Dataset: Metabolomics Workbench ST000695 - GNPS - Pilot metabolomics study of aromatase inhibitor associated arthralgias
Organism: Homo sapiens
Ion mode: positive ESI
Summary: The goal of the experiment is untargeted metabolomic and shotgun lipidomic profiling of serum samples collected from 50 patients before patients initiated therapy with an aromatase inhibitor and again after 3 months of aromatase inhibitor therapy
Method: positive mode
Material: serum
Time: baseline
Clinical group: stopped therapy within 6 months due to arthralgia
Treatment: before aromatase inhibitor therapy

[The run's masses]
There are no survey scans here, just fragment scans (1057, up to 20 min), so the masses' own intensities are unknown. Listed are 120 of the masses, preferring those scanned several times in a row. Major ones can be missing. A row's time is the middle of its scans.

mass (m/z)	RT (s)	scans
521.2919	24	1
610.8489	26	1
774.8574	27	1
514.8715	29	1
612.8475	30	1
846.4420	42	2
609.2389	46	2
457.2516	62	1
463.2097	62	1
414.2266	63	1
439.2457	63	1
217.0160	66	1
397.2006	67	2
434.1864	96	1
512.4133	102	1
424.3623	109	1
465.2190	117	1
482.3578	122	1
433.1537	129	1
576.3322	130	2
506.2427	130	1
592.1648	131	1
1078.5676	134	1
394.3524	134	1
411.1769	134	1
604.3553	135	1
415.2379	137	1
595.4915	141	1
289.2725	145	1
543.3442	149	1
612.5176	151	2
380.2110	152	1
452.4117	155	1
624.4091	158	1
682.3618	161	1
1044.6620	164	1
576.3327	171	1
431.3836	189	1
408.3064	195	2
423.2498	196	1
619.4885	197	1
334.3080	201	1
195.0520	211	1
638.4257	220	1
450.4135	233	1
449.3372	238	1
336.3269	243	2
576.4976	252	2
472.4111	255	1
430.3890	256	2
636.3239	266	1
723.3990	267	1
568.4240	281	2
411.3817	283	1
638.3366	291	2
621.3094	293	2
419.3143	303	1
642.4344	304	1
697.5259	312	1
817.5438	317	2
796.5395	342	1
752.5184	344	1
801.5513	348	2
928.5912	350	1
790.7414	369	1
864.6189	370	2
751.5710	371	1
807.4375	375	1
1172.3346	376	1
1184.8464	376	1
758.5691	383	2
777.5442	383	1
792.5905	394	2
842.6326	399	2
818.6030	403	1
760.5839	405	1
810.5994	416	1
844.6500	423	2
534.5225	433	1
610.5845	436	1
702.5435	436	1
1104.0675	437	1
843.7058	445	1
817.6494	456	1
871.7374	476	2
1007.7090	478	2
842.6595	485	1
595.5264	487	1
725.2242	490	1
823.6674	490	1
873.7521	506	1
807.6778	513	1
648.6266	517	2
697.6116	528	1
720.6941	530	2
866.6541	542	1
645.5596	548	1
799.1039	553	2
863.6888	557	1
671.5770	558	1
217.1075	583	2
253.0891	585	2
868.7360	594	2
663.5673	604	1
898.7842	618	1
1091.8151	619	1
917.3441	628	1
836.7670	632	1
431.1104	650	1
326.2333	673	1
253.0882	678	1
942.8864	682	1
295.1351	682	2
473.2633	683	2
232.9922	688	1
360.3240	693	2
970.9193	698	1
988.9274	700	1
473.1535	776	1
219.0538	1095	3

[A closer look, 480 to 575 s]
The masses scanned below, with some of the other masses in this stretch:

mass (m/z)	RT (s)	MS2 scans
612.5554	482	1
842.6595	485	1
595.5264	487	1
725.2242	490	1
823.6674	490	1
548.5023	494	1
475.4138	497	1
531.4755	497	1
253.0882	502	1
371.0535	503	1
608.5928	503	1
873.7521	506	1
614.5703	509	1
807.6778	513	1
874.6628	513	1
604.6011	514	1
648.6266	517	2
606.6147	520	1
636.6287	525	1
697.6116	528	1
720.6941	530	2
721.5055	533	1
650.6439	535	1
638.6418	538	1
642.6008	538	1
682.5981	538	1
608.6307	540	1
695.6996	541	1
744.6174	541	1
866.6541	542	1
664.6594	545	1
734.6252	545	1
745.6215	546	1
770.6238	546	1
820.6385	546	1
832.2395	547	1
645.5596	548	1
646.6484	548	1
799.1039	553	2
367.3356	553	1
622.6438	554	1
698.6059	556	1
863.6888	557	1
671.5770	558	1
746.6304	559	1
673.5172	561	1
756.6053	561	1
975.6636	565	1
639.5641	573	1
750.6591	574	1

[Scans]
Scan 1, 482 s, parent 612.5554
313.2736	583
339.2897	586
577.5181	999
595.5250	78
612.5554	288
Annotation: DG 16:0_18:1, C37H70O5, [M+NH4]+; diacylglycerol by its class-specific fragments. Chain lengths come from the fragments; sn-positions and double-bond positions are open.
Peak assignments:
313.2736 C19H37O3+
339.2897 C21H39O3+
577.5181 C37H69O4+
612.5554 C37H74NO5+ precursor

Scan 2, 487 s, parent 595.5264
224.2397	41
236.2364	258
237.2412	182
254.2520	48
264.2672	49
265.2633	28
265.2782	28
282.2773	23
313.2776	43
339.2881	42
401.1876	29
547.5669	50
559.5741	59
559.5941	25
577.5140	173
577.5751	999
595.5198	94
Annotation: Comes out with scan 1, and together they fit one molecule, C37H70O5, as [M+NH4]+ there and [M+H]+ here. So this ion is probably C37H71O5+.

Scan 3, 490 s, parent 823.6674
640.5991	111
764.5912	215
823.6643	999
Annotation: [M+Na]+ of SM 41:1;O2, C46H93N2O6P. (p = 0.95).
Peak assignments:
764.5912 C43H84NNaO6P+
823.6643 C46H93N2NaO6P+ precursor

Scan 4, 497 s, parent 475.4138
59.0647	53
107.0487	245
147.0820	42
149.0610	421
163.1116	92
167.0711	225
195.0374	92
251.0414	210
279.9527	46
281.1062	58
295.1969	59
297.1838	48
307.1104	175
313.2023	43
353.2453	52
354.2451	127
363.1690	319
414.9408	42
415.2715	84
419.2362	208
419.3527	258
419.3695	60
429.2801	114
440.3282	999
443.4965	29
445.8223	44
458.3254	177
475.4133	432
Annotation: Ion formula C31H55O3+; adduct and structure open. A better scan would help confirm this.

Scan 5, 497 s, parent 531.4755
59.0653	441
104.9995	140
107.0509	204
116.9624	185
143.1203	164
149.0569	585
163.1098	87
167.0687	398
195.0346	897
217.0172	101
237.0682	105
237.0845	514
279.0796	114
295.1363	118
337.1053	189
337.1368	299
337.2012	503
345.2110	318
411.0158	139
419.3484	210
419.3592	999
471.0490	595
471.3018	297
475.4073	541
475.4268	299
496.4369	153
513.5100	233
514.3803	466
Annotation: Best ion formula, uncertain: C35H63O3+. A better scan would help confirm this.

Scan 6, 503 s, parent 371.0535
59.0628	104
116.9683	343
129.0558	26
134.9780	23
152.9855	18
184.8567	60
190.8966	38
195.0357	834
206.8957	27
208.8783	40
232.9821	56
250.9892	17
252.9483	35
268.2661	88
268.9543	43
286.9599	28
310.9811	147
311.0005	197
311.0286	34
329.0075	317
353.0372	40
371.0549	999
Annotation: Likely metal adduct ion. (p = 0.78)

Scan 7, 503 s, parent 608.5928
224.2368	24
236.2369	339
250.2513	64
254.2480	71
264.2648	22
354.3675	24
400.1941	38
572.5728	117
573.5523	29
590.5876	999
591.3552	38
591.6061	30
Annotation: A weak lead: Cer 39:1;O2, C39H77NO3, [M+H]+. (p = 0.61).
Peak assignments:
236.2369 C16H30N+
254.2480 C16H32NO+
590.5876 C39H76NO2+

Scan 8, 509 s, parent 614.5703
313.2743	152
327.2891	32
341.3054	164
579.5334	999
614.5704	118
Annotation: Likely formula C37H72O5 ([M+NH4]+, ion C37H76NO5+). (p = 0.91). Likely class: Glycerolipids.
Peak assignments:
313.2743 C19H37O3+
341.3054 C21H41O3+
579.5334 C37H71O4+
614.5704 C37H76NO5+ precursor

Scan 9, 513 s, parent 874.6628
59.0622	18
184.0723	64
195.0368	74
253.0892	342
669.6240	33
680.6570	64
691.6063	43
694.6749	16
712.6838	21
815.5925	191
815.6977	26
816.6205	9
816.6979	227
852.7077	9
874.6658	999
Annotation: Best ion formula, uncertain: C50H94NNaO7P+.

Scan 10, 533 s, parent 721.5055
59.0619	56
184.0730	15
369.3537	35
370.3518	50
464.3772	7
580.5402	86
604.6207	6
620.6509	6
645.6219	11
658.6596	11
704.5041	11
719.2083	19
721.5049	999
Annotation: Best ion formula, uncertain: C44H70N2O4P+. This ion alone may not settle the call.

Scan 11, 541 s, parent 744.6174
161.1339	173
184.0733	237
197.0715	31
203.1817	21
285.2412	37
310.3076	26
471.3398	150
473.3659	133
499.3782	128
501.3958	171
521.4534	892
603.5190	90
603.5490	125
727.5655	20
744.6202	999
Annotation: Best ion formula, uncertain: C46H82NO6+.
Peak assignments:
161.1339 C12H17+
285.2412 C17H33O3+
473.3659 C30H49O4+
499.3782 C32H51O4+
501.3958 C32H53O4+
521.4534 C33H61O4+
603.5190 C38H69NO4+•
603.5490 C43H71O+
744.6202 C46H82NO6+ precursor

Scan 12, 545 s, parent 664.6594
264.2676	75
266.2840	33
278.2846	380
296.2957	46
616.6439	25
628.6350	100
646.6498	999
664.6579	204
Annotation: Likely formula C43H85NO3 ([M+H]+, ion C43H86NO3+). (p = 0.99). Likely class: Sphingolipids.
Peak assignments:
264.2676 C18H34N+
278.2846 C19H36N+
296.2957 C19H38NO+
646.6498 C43H84NO2+
664.6579 C43H86NO3+ precursor

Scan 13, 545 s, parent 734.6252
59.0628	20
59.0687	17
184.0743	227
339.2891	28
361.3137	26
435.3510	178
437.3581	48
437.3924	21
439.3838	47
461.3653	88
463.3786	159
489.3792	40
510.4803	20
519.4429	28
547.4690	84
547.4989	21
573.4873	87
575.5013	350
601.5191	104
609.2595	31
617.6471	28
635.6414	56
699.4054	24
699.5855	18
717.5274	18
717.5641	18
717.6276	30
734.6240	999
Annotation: Level 3: TG 42:3 | C45H80O6 | [M+NH4]+.
Peak assignments:
339.2891 C21H39O3+
461.3653 C29H49O4+
463.3786 C29H51O4+
489.3792 C30H51NO4+•
519.4429 C33H59O4+
547.4690 C35H63O4+
573.4873 C37H65O4+
575.5013 C37H67O4+
601.5191 C39H69O4+
734.6240 C45H84NO6+ precursor

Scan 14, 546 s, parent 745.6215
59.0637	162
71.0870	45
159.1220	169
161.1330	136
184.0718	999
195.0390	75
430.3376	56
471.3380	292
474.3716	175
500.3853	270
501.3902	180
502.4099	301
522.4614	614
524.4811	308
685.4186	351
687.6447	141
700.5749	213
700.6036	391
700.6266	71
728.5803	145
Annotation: sphingomyelin; SM 37:1;O2; C42H85N2O6P; [M+H]+. Only the total of carbons and double bonds is known.
Peak assignments:
161.1330 C12H17+
474.3716 C26H53NO4P+
500.3853 C28H55NO4P+
522.4614 C29H65NO4P+
700.6036 C41H83NO5P+

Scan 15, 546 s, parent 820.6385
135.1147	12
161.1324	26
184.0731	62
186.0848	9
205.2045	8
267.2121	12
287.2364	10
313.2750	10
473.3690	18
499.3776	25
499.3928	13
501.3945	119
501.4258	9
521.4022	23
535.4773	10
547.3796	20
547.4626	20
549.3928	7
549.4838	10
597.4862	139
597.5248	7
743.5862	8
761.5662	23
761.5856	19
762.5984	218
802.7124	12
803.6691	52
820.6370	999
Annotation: Mass differences fit C3H9N to 761.5662. Low-mass fragments fit 161.1324 C12H17+.

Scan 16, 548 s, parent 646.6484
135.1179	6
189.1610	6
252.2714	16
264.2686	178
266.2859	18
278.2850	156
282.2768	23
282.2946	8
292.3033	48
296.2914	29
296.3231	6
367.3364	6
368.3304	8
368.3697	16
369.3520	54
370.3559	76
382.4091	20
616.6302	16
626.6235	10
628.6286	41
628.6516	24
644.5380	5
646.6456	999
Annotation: Comes out with scan 12, and the two masses fit one molecule, C43H85NO3, as [M+H]+ there and [M+H-H2O]+ here. That would make the ion C43H84NO2+.
Peak assignments:
264.2686 C18H34N+
266.2859 C18H36N+
278.2850 C19H36N+
646.6456 C43H84NO2+ precursor

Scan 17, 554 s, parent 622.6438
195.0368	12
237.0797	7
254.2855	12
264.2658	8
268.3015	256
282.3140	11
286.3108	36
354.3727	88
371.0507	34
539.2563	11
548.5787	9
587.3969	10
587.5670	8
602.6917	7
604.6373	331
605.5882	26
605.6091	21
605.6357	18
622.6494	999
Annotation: Likely formula C41H83NO2 ([M+H]+, ion C41H84NO2+). (p = 0.96). Likely class: Fatty Acyls.
Peak assignments:
268.3015 C18H38N+
286.3108 C18H40NO+
354.3727 C23H48NO+
604.6373 C41H82NO+
622.6494 C41H84NO2+ precursor
Structure candidates for C41H83NO2 [M+H]+, most likely first:
CCCCCCCCCCCCCCCCCCCCCCC(=O)NC(C)C(O)CCCCCCCCCCCCCCC (in silico) 0.19
other 0.81

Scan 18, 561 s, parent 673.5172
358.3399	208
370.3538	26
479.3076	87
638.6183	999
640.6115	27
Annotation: Likely inorganic or metal-containing ion. (p = 0.80)

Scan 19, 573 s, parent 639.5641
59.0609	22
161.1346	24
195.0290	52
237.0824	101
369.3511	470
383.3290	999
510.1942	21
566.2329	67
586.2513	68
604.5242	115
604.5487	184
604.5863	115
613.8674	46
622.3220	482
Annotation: Best ion formula, uncertain: C43H75O3+. (p = 0.74). Likely class: Steroids and steroid derivatives.
Peak assignments:
369.3511 C27H45+
383.3290 C27H43O+
Structure candidates for C43H74O3 [M+H]+, most likely first:
CCCCCCCCCCCCCCCC(=O)OC1CCC2(C)C(=CC(=O)C3C2CCC2(C)C(C(C)CCCC(C)C)CCC32)C1 (in silico) 0.11
CCCCCCCCCCCCCCCC(=O)OC1CCC2(C)C(CCC3=C4C(=O)CC(C(C)CCCC(C)C)C4(C)CCC32)C1 0.06
CCCCCCCCCCCCCCCC(=O)OC1CCC2(C)C(=CCC3C2CCC2(C)C(C(C)C(=O)CCC(C)C)CCC32)C1 0.04
other 0.79

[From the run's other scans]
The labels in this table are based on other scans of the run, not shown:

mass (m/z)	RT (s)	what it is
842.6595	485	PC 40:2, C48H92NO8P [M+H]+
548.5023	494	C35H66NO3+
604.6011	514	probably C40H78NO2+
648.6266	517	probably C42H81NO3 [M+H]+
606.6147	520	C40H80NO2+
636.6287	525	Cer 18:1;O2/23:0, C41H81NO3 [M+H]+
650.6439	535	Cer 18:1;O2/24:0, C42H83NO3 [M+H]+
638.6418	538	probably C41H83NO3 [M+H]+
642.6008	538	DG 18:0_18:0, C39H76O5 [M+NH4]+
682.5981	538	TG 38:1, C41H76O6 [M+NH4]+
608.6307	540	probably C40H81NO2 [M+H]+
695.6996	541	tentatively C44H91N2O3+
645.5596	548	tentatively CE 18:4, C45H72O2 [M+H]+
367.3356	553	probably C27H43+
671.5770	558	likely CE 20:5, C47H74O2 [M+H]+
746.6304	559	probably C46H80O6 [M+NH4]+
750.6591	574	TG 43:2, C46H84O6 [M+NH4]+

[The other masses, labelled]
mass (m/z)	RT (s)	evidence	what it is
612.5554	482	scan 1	DG 16:0_18:1, C37H70O5 [M+NH4]+
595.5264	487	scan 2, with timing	probably [M+H]+ of the molecule that gives 612.5554 (DG 16:0_18:1)
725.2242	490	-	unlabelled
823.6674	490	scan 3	SM 41:1;O2, C46H93N2O6P [M+Na]+
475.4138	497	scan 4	probably C31H55O3+
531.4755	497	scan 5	tentatively C35H63O3+
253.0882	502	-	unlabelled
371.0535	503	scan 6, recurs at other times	probably a metal adduct ion (perhaps background, or a peak's tail)
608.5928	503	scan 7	tentatively Cer 39:1;O2, C39H77NO3 [M+H]+
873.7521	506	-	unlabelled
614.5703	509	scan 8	probably C37H72O5 [M+NH4]+
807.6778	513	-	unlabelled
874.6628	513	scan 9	tentatively C50H94NNaO7P+
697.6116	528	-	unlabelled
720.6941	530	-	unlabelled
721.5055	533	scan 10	tentatively C44H70N2O4P+
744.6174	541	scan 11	tentatively C46H82NO6+
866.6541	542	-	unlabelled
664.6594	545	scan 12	probably C43H85NO3 [M+H]+
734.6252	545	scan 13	TG 42:3, C45H80O6 [M+NH4]+
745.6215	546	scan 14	SM 37:1;O2, C42H85N2O6P [M+H]+
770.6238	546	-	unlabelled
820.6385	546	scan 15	unlabelled
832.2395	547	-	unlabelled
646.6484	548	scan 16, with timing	probably [M+H-H2O]+ of the molecule that gives 664.6594 (C43H85NO3)
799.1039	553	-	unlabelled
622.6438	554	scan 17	probably C41H83NO2 [M+H]+
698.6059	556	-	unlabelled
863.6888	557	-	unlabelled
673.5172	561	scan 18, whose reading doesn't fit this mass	unlabelled
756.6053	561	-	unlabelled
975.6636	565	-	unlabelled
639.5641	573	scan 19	tentatively C43H75O3+

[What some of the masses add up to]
- At 482 s, 2 masses probably come from one molecule, DG 16:0_18:1 (C37H70O5): 612.5554 [M+NH4]+ and 595.5264 [M+H]+.
- At 545 s, 2 masses probably come from one molecule, C43H85NO3: 664.6594 [M+H]+ and 646.6484 [M+H-H2O]+.